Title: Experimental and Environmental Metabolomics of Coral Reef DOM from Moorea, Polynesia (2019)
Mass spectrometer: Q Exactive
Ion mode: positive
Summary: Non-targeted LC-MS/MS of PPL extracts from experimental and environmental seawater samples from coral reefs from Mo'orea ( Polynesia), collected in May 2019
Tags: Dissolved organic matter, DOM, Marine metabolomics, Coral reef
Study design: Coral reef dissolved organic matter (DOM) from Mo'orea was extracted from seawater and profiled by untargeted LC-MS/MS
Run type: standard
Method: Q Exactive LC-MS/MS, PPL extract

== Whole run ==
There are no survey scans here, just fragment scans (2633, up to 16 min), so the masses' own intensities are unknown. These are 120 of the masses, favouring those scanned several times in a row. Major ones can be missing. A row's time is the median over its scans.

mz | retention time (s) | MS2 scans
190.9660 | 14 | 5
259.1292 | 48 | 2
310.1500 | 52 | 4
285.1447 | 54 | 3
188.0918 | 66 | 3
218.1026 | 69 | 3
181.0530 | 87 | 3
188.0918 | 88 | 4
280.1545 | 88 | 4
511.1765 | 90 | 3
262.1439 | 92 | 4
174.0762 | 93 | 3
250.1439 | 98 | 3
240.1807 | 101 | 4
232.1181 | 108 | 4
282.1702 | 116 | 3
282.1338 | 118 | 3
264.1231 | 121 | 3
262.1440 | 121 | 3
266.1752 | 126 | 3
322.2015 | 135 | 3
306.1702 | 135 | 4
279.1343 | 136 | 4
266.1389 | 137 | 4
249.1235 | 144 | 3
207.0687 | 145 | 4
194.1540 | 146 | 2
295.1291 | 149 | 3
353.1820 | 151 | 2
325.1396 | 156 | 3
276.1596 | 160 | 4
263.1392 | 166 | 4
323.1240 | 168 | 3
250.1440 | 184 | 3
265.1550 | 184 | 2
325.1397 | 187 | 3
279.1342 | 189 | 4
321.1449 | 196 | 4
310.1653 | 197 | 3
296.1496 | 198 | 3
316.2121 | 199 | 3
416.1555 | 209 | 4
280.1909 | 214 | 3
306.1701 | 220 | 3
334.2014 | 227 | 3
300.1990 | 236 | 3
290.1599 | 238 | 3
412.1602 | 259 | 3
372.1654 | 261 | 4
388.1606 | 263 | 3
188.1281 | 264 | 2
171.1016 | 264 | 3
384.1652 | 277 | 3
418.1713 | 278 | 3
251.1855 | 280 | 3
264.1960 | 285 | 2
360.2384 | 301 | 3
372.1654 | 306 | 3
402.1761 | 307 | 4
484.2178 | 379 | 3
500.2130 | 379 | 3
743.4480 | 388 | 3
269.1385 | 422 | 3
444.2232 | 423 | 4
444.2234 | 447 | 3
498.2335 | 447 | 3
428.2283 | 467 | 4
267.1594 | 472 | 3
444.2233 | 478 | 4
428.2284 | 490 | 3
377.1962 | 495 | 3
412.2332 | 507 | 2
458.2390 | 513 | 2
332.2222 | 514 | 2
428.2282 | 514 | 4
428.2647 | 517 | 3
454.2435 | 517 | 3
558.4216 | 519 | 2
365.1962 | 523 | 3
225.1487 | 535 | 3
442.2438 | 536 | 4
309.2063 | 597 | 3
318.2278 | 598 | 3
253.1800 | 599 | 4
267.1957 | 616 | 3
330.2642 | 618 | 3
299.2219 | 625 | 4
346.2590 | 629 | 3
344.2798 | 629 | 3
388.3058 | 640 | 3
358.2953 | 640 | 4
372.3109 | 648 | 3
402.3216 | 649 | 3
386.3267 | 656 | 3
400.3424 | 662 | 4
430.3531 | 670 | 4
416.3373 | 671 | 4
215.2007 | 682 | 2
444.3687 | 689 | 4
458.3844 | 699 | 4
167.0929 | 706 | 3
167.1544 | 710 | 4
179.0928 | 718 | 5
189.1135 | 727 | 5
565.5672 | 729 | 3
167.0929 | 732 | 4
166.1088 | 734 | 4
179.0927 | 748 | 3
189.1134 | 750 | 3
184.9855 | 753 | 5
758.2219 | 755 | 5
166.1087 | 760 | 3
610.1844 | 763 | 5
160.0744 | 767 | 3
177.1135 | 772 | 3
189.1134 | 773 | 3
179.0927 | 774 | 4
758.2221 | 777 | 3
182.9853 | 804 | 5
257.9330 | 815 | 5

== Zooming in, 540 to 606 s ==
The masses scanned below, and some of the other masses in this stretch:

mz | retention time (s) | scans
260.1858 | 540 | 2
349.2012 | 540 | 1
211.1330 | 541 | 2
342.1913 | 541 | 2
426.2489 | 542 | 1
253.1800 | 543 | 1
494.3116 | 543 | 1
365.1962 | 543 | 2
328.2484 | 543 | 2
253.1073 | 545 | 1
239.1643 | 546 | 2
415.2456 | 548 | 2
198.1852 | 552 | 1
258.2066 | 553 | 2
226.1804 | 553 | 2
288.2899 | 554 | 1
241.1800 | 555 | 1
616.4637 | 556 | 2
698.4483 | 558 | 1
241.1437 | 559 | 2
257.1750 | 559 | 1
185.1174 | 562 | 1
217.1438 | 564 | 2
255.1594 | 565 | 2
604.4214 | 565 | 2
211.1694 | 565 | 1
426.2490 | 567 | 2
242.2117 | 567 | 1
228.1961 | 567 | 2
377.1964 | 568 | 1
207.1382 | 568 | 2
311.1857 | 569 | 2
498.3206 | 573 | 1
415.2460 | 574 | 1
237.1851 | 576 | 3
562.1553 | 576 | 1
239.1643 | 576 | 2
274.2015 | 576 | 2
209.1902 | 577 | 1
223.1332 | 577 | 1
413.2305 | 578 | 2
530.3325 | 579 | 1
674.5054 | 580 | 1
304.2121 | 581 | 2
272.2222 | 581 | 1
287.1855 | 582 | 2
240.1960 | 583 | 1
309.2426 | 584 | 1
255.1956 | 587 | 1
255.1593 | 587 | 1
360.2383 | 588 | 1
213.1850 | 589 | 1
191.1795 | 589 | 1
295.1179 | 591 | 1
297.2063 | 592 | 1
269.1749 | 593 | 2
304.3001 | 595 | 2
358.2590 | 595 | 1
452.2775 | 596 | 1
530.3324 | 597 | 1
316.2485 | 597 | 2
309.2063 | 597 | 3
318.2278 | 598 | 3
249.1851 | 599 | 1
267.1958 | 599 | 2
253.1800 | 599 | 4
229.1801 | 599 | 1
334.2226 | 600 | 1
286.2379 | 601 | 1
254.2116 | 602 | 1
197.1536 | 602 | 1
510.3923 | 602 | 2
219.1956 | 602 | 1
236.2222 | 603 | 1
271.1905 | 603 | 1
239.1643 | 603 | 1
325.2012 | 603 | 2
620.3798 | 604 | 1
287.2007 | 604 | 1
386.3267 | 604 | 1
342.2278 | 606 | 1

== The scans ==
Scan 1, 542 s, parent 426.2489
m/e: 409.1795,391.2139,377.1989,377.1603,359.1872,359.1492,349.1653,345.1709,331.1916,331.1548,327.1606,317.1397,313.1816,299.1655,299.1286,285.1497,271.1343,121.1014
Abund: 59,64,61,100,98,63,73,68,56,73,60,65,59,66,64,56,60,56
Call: C22H36NO7+; most likely C22H32O7 as [M+NH4]+. No structure assigned. (p = 0.94).
Peak formulas, by exact mass:
  349.1653 C19H25O6+
  345.1709 C20H25O5+
  331.1916 C20H27O4+
  331.1548 C19H23O5+
  121.1014 C9H13+

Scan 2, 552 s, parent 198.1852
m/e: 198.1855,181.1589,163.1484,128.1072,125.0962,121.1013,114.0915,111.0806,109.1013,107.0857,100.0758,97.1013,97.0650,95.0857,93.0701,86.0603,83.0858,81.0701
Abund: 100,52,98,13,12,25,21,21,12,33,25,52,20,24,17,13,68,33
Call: The ion is C12H24NO+. (p = 1.00).
Peak formulas, by exact mass:
  198.1855 C12H24NO+ precursor
  181.1589 C12H21O+ loss of NH3
  163.1484 C12H19+ loss of H2O + NH3
  128.1072 C7H14NO+ loss of C5H10
  125.0962 C8H13O+ loss of C4H11N
  121.1013 C9H13+
  114.0915 C6H12NO+ loss of C6H12
  111.0806 C7H11O+ loss of C5H13N
  109.1013 C8H13+ loss of C4H11NO
  107.0857 C8H11+
  100.0758 C5H10NO+ loss of C7H14
  97.1013 C7H13+ loss of C5H11NO
  97.0650 C6H9O+ loss of C6H15N
  95.0857 C7H11+ loss of C5H13NO
  93.0701 C7H9+
  86.0603 C4H8NO+ loss of C8H16
  83.0858 C6H11+ loss of C6H13NO
  81.0701 C6H9+ loss of C6H15NO

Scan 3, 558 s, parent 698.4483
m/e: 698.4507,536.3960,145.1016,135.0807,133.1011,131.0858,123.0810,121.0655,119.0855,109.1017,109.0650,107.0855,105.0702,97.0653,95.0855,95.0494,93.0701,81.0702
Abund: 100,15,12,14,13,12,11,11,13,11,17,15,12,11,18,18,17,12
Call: Best ion formula, uncertain: C37H64NO11+. (p = 0.51).
Peak formulas, by exact mass:
  698.4507 C37H64NO11+ precursor
  536.3960 C31H54NO6+ loss of C6H10O5
  145.1016 C11H13+
  135.0807 C9H11O+
  133.1011 C10H13+
  131.0858 C10H11+
  123.0810 C8H11O+
  121.0655 C8H9O+
  119.0855 C9H11+
  109.1017 C8H13+
  109.0650 C7H9O+
  107.0855 C8H11+
  105.0702 C8H9+
  97.0653 C6H9O+
  95.0855 C7H11+
  95.0494 C6H7O+
  93.0701 C7H9+
  81.0702 C6H9+

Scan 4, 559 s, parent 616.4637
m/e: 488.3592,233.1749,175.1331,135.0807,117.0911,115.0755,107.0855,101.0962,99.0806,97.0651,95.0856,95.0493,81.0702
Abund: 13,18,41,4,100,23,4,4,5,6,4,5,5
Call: Likely PPG (10), CC(O)COC(C)COC(C)COC(C)COC(C)COC(C)COC(C)COC(C)COC(C)COC(C)CO or a close isomer (C30H62O11, [M+NH4]+). (p = 0.86). Class: Organooxygen compounds.
Ranked candidates for C30H62O11 [M+NH4]+:
  PPG (10), CC(O)COC(C)COC(C)COC(C)COC(C)COC(C)COC(C)COC(C)COC(C)COC(C)CO: 22%
  not listed: 78%
Peak formulas, by exact mass:
  233.1749 C12H25O4+
  175.1331 C9H19O3+
  135.0807 C9H11O+
  117.0911 C6H13O2+
  115.0755 C6H11O2+
  107.0855 C8H11+
  101.0962 C6H13O+
  99.0806 C6H11O+
  97.0651 C6H9O+
  95.0856 C7H11+
  95.0493 C6H7O+
  81.0702 C6H9+

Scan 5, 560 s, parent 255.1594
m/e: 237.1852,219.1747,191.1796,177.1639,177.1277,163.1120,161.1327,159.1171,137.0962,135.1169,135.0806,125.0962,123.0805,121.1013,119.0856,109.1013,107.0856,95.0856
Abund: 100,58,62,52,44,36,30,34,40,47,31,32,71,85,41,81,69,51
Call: C14H23O4+; most likely C14H22O4 as [M+H]+. No structure assigned. (p = 0.84).
Peak formulas, by exact mass:
  177.1639 C13H21+ loss of CH2O4
  177.1277 C12H17O+ loss of C2H6O3
  163.1120 C11H15O+ loss of C3H8O3
  161.1327 C12H17+ loss of C2H6O4
  159.1171 C12H15+
  137.0962 C9H13O+ loss of C5H10O3
  135.1169 C10H15+ loss of C4H8O4
  135.0806 C9H11O+ loss of C5H12O3
  125.0962 C8H13O+ loss of C6H10O3
  123.0805 C8H11O+ loss of C6H12O3
  121.1013 C9H13+ loss of C5H10O4
  119.0856 C9H11+ loss of C5H12O4
  109.1013 C8H13+ loss of C6H10O4
  107.0856 C8H11+ loss of C6H12O4
  95.0856 C7H11+ loss of C7H12O4

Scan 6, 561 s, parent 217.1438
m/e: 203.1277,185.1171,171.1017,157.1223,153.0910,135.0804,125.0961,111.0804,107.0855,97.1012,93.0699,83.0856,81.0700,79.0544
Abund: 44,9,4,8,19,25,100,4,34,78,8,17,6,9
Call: [M+H]+ of C11H20O4, probably Dimethyl azelate, COC(=O)CCCCCCCC(=O)OC. (p = 0.71). Class: Fatty Acyls.
Ranked candidates for C11H20O4 [M+H]+:
  Dimethyl azelate, COC(=O)CCCCCCCC(=O)OC: 71%
  10-Methoxy-10-oxodecanoic acid, COC(=O)CCCCCCCCC(=O)O: 4%
  not listed: 25%
Peak formulas, by exact mass:
  203.1277 C10H19O4+ loss of CH2
  185.1171 C10H17O3+ loss of CH4O
  171.1017 C9H15O3+ loss of C2H6O
  157.1223 C9H17O2+ (piece *CCCCCCCC(=O)OC)
  153.0910 C9H13O2+
  135.0804 C9H11O+
  125.0961 C8H13O+ loss of C3H8O3
  111.0804 C7H11O+ loss of C4H10O3
  107.0855 C8H11+
  97.1012 C7H13+ loss of C4H8O4
  93.0699 C7H9+
  83.0856 C6H11+ loss of C5H10O4
  81.0700 C6H9+ loss of C5H12O4
  79.0544 C6H7+

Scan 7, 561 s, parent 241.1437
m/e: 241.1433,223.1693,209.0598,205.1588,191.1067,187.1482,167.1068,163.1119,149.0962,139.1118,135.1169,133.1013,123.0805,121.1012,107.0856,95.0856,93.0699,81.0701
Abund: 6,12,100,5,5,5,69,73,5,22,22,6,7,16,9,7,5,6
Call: The ion is C13H21O4+. (p = 1.00).
Peak formulas, by exact mass:
  241.1433 C13H21O4+ precursor
  191.1067 C12H15O2+
  167.1068 C10H15O2+ loss of C3H6O2
  163.1119 C11H15O+ loss of C2H6O3
  149.0962 C10H13O+ loss of C3H8O3
  139.1118 C9H15O+ loss of C4H6O3
  135.1169 C10H15+ loss of C3H6O4
  133.1013 C10H13+ loss of C3H8O4
  123.0805 C8H11O+ loss of C5H10O3
  121.1012 C9H13+ loss of C4H8O4
  107.0856 C8H11+ loss of C5H10O4
  95.0856 C7H11+ loss of C6H10O4
  93.0699 C7H9+ loss of C6H12O4
  81.0701 C6H9+ loss of C7H12O4

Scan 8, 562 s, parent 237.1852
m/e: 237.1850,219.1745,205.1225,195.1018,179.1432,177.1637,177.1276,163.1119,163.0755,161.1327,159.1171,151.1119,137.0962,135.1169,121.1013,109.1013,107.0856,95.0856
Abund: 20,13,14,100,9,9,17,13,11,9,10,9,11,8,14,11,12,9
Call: The ion is C15H25O2+. Much of the strong signal is not assigned to this ion.

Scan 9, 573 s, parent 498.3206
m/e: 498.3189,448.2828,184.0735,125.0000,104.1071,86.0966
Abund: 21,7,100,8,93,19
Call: A weak lead: LPC 15:0;O, C23H48NO8P, [M+H]+. (p = 0.86).
Peak formulas, by exact mass:
  498.3189 C23H49NO8P+ precursor
  448.2828 C22H43NO6P+
  184.0735 C5H15NO4P+
  125.0000 C2H6O4P+
  104.1071 C5H14NO+
  86.0966 C5H12N+

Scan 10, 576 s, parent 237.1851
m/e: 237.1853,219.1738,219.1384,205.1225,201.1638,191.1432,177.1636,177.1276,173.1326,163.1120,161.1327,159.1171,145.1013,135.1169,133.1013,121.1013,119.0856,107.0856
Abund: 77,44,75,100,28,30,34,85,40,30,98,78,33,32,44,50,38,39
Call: The ion is C15H25O2+. (p = 1.00).
Peak formulas, by exact mass:
  237.1853 C15H25O2+ precursor
  219.1738 C15H23O+ loss of H2O
  201.1638 C15H21+ loss of 2 H2O
  191.1432 C13H19O+ loss of C2H6O
  177.1636 C13H21+ loss of C2H4O2
  177.1276 C12H17O+ loss of C3H8O
  173.1326 C13H17+
  163.1120 C11H15O+ loss of C4H10O
  161.1327 C12H17+ loss of C3H8O2
  159.1171 C12H15+
  135.1169 C10H15+ loss of C5H10O2
  133.1013 C10H13+ loss of C5H12O2
  121.1013 C9H13+ loss of C6H12O2
  119.0856 C9H11+ loss of C6H14O2
  107.0856 C8H11+ loss of C7H14O2

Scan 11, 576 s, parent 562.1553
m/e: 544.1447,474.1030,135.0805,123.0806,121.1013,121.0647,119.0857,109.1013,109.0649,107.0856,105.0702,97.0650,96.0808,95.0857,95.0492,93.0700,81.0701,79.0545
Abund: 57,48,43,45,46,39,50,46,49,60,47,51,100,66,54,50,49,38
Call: Formula candidates: C26H28NO13+ 0.86. If C26H28NO13+: fragments: 544.1447 C26H26NO12+, 474.1030 C22H20NO11+, 135.0805 C9H11O+, 123.0806 C8H11O+, 121.1013 C9H13+, 121.0647 C8H9O+, 119.0857 C9H11+, 109.1013 C8H13+, 109.0649 C7H9O+, 107.0856 C8H11+, 105.0702 C8H9+, 97.0650 C6H9O+, 96.0808 C6H10N+, 95.0857 C7H11+, 95.0492 C6H7O+, 93.0700 C7H9+, 81.0701 C6H9+, 79.0545 C6H7+. Neutral losses: H2O to 544.1447.

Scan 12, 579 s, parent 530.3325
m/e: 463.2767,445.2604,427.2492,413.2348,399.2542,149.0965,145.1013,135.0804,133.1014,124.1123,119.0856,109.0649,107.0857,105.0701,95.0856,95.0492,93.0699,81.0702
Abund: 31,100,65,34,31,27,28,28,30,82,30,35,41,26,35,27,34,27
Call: The ion is C27H48NO9+. (p = 0.97).
Peak formulas, by exact mass:
  427.2492 C26H35O5+
  399.2542 C25H35O4+
  149.0965 C10H13O+
  145.1013 C11H13+
  135.0804 C9H11O+
  133.1014 C10H13+
  119.0856 C9H11+
  109.0649 C7H9O+
  107.0857 C8H11+
  105.0701 C8H9+
  95.0856 C7H11+
  95.0492 C6H7O+
  93.0699 C7H9+
  81.0702 C6H9+

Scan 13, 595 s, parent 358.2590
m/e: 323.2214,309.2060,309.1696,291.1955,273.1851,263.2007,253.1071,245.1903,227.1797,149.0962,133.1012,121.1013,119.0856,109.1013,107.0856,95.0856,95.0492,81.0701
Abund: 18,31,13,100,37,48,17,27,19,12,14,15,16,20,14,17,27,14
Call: The ion is C19H36NO5+. (p = 1.00).
Peak formulas, by exact mass:
  323.2214 C19H31O4+ loss of H2O + NH3
  309.2060 C18H29O4+
  291.1955 C18H27O3+
  273.1851 C18H25O2+
  263.2007 C17H27O2+
  245.1903 C17H25O+
  227.1797 C17H23+
  149.0962 C10H13O+
  133.1012 C10H13+
  121.1013 C9H13+
  119.0856 C9H11+
  109.1013 C8H13+
  107.0856 C8H11+
  95.0856 C7H11+
  95.0492 C6H7O+
  81.0701 C6H9+

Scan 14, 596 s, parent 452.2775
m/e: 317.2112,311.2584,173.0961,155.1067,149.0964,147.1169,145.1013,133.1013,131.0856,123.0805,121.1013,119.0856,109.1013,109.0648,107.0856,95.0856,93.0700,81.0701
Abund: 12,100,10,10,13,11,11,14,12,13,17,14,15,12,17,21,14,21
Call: lysophosphatidylethanolamine; LPE 16:1; C21H42NO7P; [M+H]+.
Peak formulas, by exact mass:
  317.2112 C20H29O3+
  311.2584 C19H35O3+ loss of C2H8NO4P
  173.0961 C12H13O+
  155.1067 C9H15O2+
  149.0964 C10H13O+
  147.1169 C11H15+
  145.1013 C11H13+
  133.1013 C10H13+
  131.0856 C10H11+
  123.0805 C8H11O+
  121.1013 C9H13+
  119.0856 C9H11+
  109.1013 C8H13+
  109.0648 C7H9O+
  107.0856 C8H11+
  95.0856 C7H11+
  93.0700 C7H9+
  81.0701 C6H9+

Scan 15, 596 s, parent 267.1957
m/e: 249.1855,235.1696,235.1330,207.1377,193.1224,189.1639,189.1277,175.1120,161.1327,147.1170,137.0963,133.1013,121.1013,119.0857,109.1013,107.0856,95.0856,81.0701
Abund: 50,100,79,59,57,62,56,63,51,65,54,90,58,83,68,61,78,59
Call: The ion is C16H27O3+. (p = 1.00).
Peak formulas, by exact mass:
  249.1855 C16H25O2+ loss of H2O
  235.1696 C15H23O2+ loss of CH4O
  207.1377 C13H19O2+ loss of C3H8O
  193.1224 C12H17O2+ loss of C4H10O
  189.1639 C14H21+ loss of C2H6O3
  189.1277 C13H17O+
  161.1327 C12H17+ loss of C4H10O3
  147.1170 C11H15+ loss of C5H12O3
  137.0963 C9H13O+ loss of C7H14O2
  133.1013 C10H13+ loss of C6H14O3
  121.1013 C9H13+ loss of C7H14O3
  119.0857 C9H11+ loss of C7H16O3
  109.1013 C8H13+ loss of C8H14O3
  107.0856 C8H11+ loss of C8H16O3
  95.0856 C7H11+ loss of C9H16O3
  81.0701 C6H9+ loss of C10H18O3

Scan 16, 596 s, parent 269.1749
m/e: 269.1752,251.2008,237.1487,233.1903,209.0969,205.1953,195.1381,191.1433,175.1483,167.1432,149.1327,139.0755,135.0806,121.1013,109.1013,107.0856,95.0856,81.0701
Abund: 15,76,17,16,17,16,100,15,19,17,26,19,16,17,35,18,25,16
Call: The ion is C15H25O4+. May be an in-source fragment. (p = 0.99).
Peak formulas, by exact mass:
  269.1752 C15H25O4+ precursor
  237.1487 C14H21O3+ loss of CH4O
  195.1381 C12H19O2+ loss of C3H6O2
  191.1433 C13H19O+ loss of C2H6O3
  175.1483 C13H19+ loss of C2H6O4
  167.1432 C11H19O+ loss of C4H6O3
  149.1327 C11H17+ loss of C4H8O4
  139.0755 C8H11O2+ loss of C7H14O2
  135.0806 C9H11O+ loss of C6H14O3
  121.1013 C9H13+ loss of C6H12O4
  109.1013 C8H13+ loss of C7H12O4
  107.0856 C8H11+ loss of C7H14O4
  95.0856 C7H11+ loss of C8H14O4
  81.0701 C6H9+ loss of C9H16O4

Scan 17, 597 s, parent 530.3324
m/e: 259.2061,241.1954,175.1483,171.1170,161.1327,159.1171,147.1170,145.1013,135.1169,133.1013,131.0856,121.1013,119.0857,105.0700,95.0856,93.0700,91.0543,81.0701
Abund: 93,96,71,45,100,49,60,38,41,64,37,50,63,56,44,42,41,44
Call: C27H48NO9+; most likely C27H44O9 as [M+NH4]+. No structure assigned. (p = 0.97).
Peak formulas, by exact mass:
  259.2061 C18H27O+
  241.1954 C18H25+
  175.1483 C13H19+
  171.1170 C13H15+
  161.1327 C12H17+
  159.1171 C12H15+
  147.1170 C11H15+
  145.1013 C11H13+
  135.1169 C10H15+
  133.1013 C10H13+
  131.0856 C10H11+
  121.1013 C9H13+
  119.0857 C9H11+
  105.0700 C8H9+
  95.0856 C7H11+
  93.0700 C7H9+
  91.0543 C7H7+
  81.0701 C6H9+

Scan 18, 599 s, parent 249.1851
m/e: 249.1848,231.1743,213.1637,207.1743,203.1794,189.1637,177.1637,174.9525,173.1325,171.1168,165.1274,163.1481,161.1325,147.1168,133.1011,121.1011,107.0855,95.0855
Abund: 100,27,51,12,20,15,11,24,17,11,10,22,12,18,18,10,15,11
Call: The ion is C16H25O2+. (p = 1.00).
Peak formulas, by exact mass:
  249.1848 C16H25O2+ precursor
  231.1743 C16H23O+ loss of H2O
  213.1637 C16H21+ loss of 2 H2O
  207.1743 C14H23O+ loss of C2H2O
  203.1794 C15H23+ loss of CH2O2
  189.1637 C14H21+ loss of C2H4O2
  177.1637 C13H21+ loss of C3H4O2
  173.1325 C13H17+ loss of C3H8O2
  171.1168 C13H15+
  165.1274 C11H17O+ loss of C5H8O
  163.1481 C12H19+ loss of C4H6O2
  161.1325 C12H17+ loss of C4H8O2
  147.1168 C11H15+ loss of C5H10O2
  133.1011 C10H13+ loss of C6H12O2
  121.1011 C9H13+ loss of C7H12O2
  107.0855 C8H11+ loss of C8H14O2
  95.0855 C7H11+ loss of C9H14O2

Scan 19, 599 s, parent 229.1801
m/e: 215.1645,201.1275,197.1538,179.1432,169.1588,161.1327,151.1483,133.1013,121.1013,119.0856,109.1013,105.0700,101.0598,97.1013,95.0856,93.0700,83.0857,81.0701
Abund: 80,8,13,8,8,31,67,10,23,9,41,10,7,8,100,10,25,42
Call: C13H25O3+; most likely C13H24O3 as [M+H]+. No structure assigned. (p = 0.98). Class: Fatty Acyls.
Peak formulas, by exact mass:
  215.1645 C12H23O3+ loss of CH2
  197.1538 C12H21O2+ loss of CH4O
  179.1432 C12H19O+
  169.1588 C11H21O+ loss of C2H4O2
  161.1327 C12H17+
  151.1483 C11H19+ loss of C2H6O3
  133.1013 C10H13+
  121.1013 C9H13+
  119.0856 C9H11+
  109.1013 C8H13+ loss of C5H12O3
  105.0700 C8H9+
  101.0598 C5H9O2+ loss of C8H16O
  97.1013 C7H13+ loss of C6H12O3
  95.0856 C7H11+ loss of C6H14O3
  93.0700 C7H9+
  83.0857 C6H11+ loss of C7H14O3
  81.0701 C6H9+ loss of C7H16O3

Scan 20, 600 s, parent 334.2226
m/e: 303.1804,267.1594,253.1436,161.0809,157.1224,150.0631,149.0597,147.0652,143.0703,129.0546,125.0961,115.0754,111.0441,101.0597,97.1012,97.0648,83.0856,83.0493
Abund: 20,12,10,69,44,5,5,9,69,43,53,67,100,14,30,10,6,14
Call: The ion is C16H32NO6+. (p = 1.00). Class: Fatty Acyls.
Peak formulas, by exact mass:
  303.1804 C15H27O6+ loss of CH5N
  267.1594 C15H23O4+
  253.1436 C14H21O4+
  161.0809 C7H13O4+ loss of C9H19NO2
  157.1224 C9H17O2+ loss of C7H15NO4
  149.0597 C9H9O2+
  147.0652 C6H11O4+ loss of C10H21NO2
  143.0703 C7H11O3+ loss of C9H21NO3
  129.0546 C6H9O3+
  125.0961 C8H13O+
  115.0754 C6H11O2+
  111.0441 C6H7O2+
  101.0597 C5H9O2+
  97.1012 C7H13+
  97.0648 C6H9O+
  83.0856 C6H11+
  83.0493 C5H7O+

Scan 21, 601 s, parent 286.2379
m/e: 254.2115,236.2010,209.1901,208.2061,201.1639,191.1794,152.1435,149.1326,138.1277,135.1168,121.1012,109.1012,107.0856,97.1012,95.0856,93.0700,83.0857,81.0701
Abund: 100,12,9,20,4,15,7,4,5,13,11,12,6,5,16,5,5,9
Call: The ion is C16H32NO3+. (p = 1.00).
Peak formulas, by exact mass:
  254.2115 C15H28NO2+ loss of CH4O
  236.2010 C15H26NO+
  209.1901 C14H25O+ loss of C2H7NO2
  208.2061 C14H26N+ loss of C2H6O3
  201.1639 C15H21+
  191.1794 C14H23+
  152.1435 C10H18N+ loss of C6H14O3
  149.1326 C11H17+
  138.1277 C9H16N+ loss of C7H16O3
  135.1168 C10H15+
  121.1012 C9H13+
  109.1012 C8H13+ loss of C8H19NO3
  107.0856 C8H11+
  97.1012 C7H13+ loss of C9H19NO3
  95.0856 C7H11+ loss of C9H21NO3
  93.0700 C7H9+
  83.0857 C6H11+
  81.0701 C6H9+

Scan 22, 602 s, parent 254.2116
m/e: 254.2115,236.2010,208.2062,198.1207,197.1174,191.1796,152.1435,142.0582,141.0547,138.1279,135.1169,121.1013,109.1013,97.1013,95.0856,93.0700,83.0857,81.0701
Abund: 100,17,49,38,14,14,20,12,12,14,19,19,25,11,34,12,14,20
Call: The ion is C15H28NO2+. (p = 0.90).
Peak formulas, by exact mass:
  254.2115 C15H28NO2+ precursor
  236.2010 C15H26NO+ loss of H2O
  208.2062 C14H26N+ loss of CH2O2
  191.1796 C14H23+ loss of CH5NO2
  152.1435 C10H18N+ loss of C5H10O2
  138.1279 C9H16N+ loss of C6H12O2
  135.1169 C10H15+ loss of C5H13NO2
  121.1013 C9H13+ loss of C6H15NO2
  109.1013 C8H13+ loss of C7H15NO2
  97.1013 C7H13+ loss of C8H15NO2
  95.0856 C7H11+ loss of C8H17NO2
  93.0700 C7H9+ loss of C8H19NO2
  83.0857 C6H11+ loss of C9H17NO2
  81.0701 C6H9+ loss of C9H19NO2

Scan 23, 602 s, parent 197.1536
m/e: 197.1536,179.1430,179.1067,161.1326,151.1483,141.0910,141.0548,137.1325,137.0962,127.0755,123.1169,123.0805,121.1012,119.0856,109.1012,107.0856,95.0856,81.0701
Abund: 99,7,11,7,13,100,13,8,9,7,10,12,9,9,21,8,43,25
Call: C12H21O2+; most likely C12H20O2 as [M+H]+. No structure assigned. (p = 0.88).
Peak formulas, by exact mass:
  197.1536 C12H21O2+ precursor
  179.1430 C12H19O+ loss of H2O
  161.1326 C12H17+ loss of 2 H2O
  151.1483 C11H19+ loss of CH2O2
  141.0910 C8H13O2+ loss of C4H8
  137.1325 C10H17+ loss of C2H4O2
  137.0962 C9H13O+ loss of C3H8O
  127.0755 C7H11O2+ loss of C5H10
  123.1169 C9H15+ loss of C3H6O2
  123.0805 C8H11O+ loss of C4H10O
  121.1012 C9H13+ loss of C3H8O2
  119.0856 C9H11+
  109.1012 C8H13+ loss of C4H8O2
  107.0856 C8H11+ loss of C4H10O2
  95.0856 C7H11+ loss of C5H10O2
  81.0701 C6H9+ loss of C6H12O2

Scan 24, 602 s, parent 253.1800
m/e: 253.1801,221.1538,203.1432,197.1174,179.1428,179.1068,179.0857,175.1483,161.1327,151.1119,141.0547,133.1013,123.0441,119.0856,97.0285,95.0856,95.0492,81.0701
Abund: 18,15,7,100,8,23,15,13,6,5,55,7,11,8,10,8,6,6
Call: C15H25O3+; most likely C15H24O3 as [M+H]+. No structure assigned. (p = 0.94).
Peak formulas, by exact mass:
  253.1801 C15H25O3+ precursor
  221.1538 C14H21O2+ loss of CH4O
  203.1432 C14H19O+
  197.1174 C11H17O3+ loss of C4H8
  179.1428 C12H19O+ loss of C3H6O2
  179.1068 C11H15O2+ loss of C4H10O
  175.1483 C13H19+ loss of C2H6O3
  161.1327 C12H17+ loss of C3H8O3
  151.1119 C10H15O+ loss of C5H10O2
  141.0547 C7H9O3+ loss of C8H16
  133.1013 C10H13+ loss of C5H12O3
  123.0441 C7H7O2+ loss of C8H18O
  119.0856 C9H11+ loss of C6H14O3
  97.0285 C5H5O2+ loss of C10H20O
  95.0856 C7H11+ loss of C8H14O3
  95.0492 C6H7O+ loss of C9H18O2
  81.0701 C6H9+ loss of C9H16O3

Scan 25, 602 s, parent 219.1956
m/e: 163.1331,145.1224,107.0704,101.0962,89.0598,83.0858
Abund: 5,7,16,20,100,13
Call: The ion is C12H27O3+. (p = 1.00). Class: Organooxygen compounds.
Peak formulas, by exact mass:
  163.1331 C8H19O3+ loss of C4H8
  145.1224 C8H17O2+ loss of C4H10O
  107.0704 C4H11O3+ loss of C8H16
  101.0962 C6H13O+ loss of C6H14O2
  83.0858 C6H11+

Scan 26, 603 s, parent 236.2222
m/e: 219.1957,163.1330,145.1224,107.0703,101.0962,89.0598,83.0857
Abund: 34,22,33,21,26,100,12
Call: [M+NH4]+ of C12H26O3, probably 1-[2-(2-butoxyethoxy)ethoxy]butane, CCCCOCCOCCOCCCC. (p = 0.80). Class: Organooxygen compounds.
Ranked candidates for C12H26O3 [M+NH4]+:
  1-[2-(2-butoxyethoxy)ethoxy]butane, CCCCOCCOCCOCCCC: 80%
  not listed: 20%
Peak formulas, by exact mass:
  219.1957 C12H27O3+ loss of NH3
  163.1330 C8H19O3+ (piece *OCCOCCOCCCC)
  107.0703 C4H11O3+ loss of C8H19N
  101.0962 C6H13O+ (piece *CCOCCCC)
  83.0857 C6H11+

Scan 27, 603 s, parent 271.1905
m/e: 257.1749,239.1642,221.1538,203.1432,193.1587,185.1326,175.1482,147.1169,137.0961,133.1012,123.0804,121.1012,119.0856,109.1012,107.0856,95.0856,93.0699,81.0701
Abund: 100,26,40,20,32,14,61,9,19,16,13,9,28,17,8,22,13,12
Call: A weak lead: FA 14:2;O2 methyl ester, C15H26O4, [M+H]+. (p = 0.55).
Peak formulas, by exact mass:
  257.1749 C14H25O4+ loss of CH2
  239.1642 C14H23O3+ loss of CH4O
  221.1538 C14H21O2+
  203.1432 C14H19O+
  193.1587 C13H21O+ loss of C2H6O3
  185.1326 C14H17+
  175.1482 C13H19+
  147.1169 C11H15+
  137.0961 C9H13O+ loss of C6H14O3
  133.1012 C10H13+
  123.0804 C8H11O+ loss of C7H16O3
  121.1012 C9H13+ loss of C6H14O4
  119.0856 C9H11+
  109.1012 C8H13+ loss of C7H14O4
  107.0856 C8H11+ loss of C7H16O4
  95.0856 C7H11+ loss of C8H16O4
  93.0699 C7H9+ loss of C8H18O4
  81.0701 C6H9+ loss of C9H18O4

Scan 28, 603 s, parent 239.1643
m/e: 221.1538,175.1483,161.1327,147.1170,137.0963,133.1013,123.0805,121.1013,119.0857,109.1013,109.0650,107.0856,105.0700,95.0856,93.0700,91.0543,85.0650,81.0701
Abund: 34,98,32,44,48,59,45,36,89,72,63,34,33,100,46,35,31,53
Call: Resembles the [M+H-H2O]+ spectrum of Brassylic acid (O=C(O)CCCCCCCCCCCC(=O)O, m/z 227.1642); the precursor differs by +C. Ion formula C14H23O3+. The link is tentative.
Peak formulas, by exact mass:
  221.1538 C14H21O2+ loss of H2O
  175.1483 C13H19+ loss of CH2O2 + H2O
  161.1327 C12H17+ loss of C2H6O3
  147.1170 C11H15+ loss of C3H8O3
  137.0963 C9H13O+ loss of C5H10O2
  133.1013 C10H13+ loss of C4H10O3
  123.0805 C8H11O+ loss of C6H12O2
  121.1013 C9H13+ loss of C5H10O3
  119.0857 C9H11+ loss of C5H12O3
  109.1013 C8H13+ loss of C6H10O3
  109.0650 C7H9O+ loss of C7H14O2
  107.0856 C8H11+ loss of C6H12O3
  105.0700 C8H9+ loss of C6H14O3
  95.0856 C7H11+ loss of C7H12O3
  93.0700 C7H9+ loss of C7H14O3
  91.0543 C7H7+ loss of C7H16O3
  85.0650 C5H9O+ loss of C9H14O2
  81.0701 C6H9+ loss of C8H14O3

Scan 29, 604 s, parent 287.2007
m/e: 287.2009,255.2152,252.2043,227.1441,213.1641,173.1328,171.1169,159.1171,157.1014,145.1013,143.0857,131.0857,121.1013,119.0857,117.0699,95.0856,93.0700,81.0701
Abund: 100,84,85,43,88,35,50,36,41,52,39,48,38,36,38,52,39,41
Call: The ion is C19H27O2+. (p = 0.93).
Peak formulas, by exact mass:
  287.2009 C19H27O2+ precursor
  227.1441 C16H19O+ loss of C3H8O
  213.1641 C16H21+ loss of C3H6O2
  173.1328 C13H17+ loss of C6H10O2
  171.1169 C13H15+ loss of C6H12O2
  159.1171 C12H15+ loss of C7H12O2
  157.1014 C12H13+ loss of C7H14O2
  145.1013 C11H13+ loss of C8H14O2
  143.0857 C11H11+ loss of C8H16O2
  131.0857 C10H11+ loss of C9H16O2
  121.1013 C9H13+ loss of C10H14O2
  119.0857 C9H11+ loss of C10H16O2
  117.0699 C9H9+ loss of C10H18O2
  95.0856 C7H11+ loss of C12H16O2
  93.0700 C7H9+ loss of C12H18O2
  81.0701 C6H9+

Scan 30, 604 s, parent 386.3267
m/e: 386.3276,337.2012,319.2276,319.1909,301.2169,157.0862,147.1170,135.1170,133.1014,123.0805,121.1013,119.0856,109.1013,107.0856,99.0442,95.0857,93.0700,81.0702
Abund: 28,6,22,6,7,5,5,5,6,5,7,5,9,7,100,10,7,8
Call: The ion is C22H44NO4+. (p = 0.98).
Peak formulas, by exact mass:
  386.3276 C22H44NO4+ precursor
  157.0862 C8H13O3+
  147.1170 C11H15+
  135.1170 C10H15+
  133.1014 C10H13+
  123.0805 C8H11O+
  121.1013 C9H13+
  119.0856 C9H11+
  109.1013 C8H13+
  107.0856 C8H11+
  99.0442 C5H7O2+
  95.0857 C7H11+
  93.0700 C7H9+
  81.0702 C6H9+

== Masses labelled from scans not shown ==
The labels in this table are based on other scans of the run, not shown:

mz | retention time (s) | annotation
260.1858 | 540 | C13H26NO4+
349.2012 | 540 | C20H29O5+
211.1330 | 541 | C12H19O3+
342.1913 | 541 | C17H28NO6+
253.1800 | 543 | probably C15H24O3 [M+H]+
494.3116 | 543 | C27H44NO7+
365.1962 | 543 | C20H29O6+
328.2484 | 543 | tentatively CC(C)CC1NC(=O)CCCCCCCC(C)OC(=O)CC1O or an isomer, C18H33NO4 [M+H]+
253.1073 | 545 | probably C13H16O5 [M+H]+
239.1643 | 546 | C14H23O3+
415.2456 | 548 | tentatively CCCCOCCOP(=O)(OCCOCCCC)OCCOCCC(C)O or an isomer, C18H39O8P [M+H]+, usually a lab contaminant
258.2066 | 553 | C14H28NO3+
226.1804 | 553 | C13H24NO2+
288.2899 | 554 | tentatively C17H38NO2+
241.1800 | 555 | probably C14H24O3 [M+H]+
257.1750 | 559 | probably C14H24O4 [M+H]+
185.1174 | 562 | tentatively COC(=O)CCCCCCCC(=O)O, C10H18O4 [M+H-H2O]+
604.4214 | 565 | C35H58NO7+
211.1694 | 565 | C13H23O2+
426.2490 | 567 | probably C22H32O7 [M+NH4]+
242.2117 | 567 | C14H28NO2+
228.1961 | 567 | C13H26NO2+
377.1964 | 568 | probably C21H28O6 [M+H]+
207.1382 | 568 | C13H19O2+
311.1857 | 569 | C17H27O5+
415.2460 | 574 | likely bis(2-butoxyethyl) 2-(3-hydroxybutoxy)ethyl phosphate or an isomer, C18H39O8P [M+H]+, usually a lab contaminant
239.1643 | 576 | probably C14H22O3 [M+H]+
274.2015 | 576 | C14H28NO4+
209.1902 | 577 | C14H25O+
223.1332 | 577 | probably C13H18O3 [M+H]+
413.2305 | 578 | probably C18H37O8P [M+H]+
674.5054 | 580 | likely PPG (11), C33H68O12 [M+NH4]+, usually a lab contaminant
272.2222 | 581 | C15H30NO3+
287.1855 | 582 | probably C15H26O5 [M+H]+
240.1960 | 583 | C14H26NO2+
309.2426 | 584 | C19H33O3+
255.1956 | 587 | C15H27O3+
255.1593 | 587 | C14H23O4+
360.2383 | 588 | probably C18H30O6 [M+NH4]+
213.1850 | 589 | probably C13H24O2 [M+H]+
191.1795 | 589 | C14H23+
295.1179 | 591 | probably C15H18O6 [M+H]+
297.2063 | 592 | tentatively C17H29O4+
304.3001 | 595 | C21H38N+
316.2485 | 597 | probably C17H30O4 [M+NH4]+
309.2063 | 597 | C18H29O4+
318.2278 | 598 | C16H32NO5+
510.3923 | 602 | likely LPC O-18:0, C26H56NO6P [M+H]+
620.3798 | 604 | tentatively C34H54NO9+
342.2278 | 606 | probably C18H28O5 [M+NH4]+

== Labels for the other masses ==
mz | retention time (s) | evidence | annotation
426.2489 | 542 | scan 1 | probably C22H32O7 [M+NH4]+
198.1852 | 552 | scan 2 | C12H24NO+
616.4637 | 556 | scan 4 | likely PPG (10) or an isomer, C30H62O11 [M+NH4]+, usually a lab contaminant
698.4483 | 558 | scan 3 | tentatively C37H64NO11+
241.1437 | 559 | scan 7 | C13H21O4+
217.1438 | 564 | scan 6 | likely Dimethyl azelate, C11H20O4 [M+H]+
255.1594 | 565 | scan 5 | probably C14H22O4 [M+H]+
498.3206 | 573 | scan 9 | tentatively LPC 15:0;O, C23H48NO8P [M+H]+
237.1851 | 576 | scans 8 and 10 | probably C15H25O2+ (the spectrum may be mixed)
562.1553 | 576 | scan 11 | unknown
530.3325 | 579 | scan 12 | C27H48NO9+
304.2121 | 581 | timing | probably [M+NH4]+ of the molecule that gives 287.1855 (C15H26O5)
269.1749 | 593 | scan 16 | C15H25O4+
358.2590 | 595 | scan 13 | C19H36NO5+
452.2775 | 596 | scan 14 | LPE 16:1, C21H42NO7P [M+H]+
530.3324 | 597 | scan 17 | probably C27H44O9 [M+NH4]+
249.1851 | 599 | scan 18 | C16H25O2+
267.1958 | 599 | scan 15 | C16H27O3+
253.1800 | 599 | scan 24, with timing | probably [M+H-H2O]+ of the molecule that gives 271.1905 (tentatively FA 14:2;O2 methyl ester)
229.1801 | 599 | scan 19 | probably C13H24O3 [M+H]+
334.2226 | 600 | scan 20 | C16H32NO6+
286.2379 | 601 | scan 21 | C16H32NO3+, in a PEG-type series, so probably a contaminant
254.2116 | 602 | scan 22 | C15H28NO2+
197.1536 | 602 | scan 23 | probably C12H20O2 [M+H]+
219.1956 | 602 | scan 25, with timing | probably [M+H]+ of the molecule that gives 236.2222 (likely 1-[2-(2-butoxyethoxy)ethoxy]butane), usually a lab contaminant
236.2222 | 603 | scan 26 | likely 1-[2-(2-butoxyethoxy)ethoxy]butane, C12H26O3 [M+NH4]+, usually a lab contaminant
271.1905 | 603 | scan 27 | tentatively FA 14:2;O2 methyl ester, C15H26O4 [M+H]+
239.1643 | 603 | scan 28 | C14H23O3+
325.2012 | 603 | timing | probably [M+H]+ of the molecule that gives 342.2278 (C18H28O5)
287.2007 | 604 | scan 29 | C19H27O2+
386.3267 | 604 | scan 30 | C22H44NO4+

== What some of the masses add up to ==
- At 582 s, 2 masses probably come from one molecule, C15H26O5: 287.1855 [M+H]+ and 304.2121 [M+NH4]+.
- At 603 s, 2 masses probably come from one molecule, likely 1-[2-(2-butoxyethoxy)ethoxy]butane (C12H26O3), usually a lab contaminant: 236.2222 [M+NH4]+ and 219.1956 [M+H]+.
- At 603 s, 2 masses probably come from one molecule, tentatively FA 14:2;O2 methyl ester (C15H26O4): 271.1905 [M+H]+ and 253.1800 [M+H-H2O]+.
- At 606 s, 2 masses probably come from one molecule, C18H28O5: 342.2278 [M+NH4]+ and 325.2012 [M+H]+.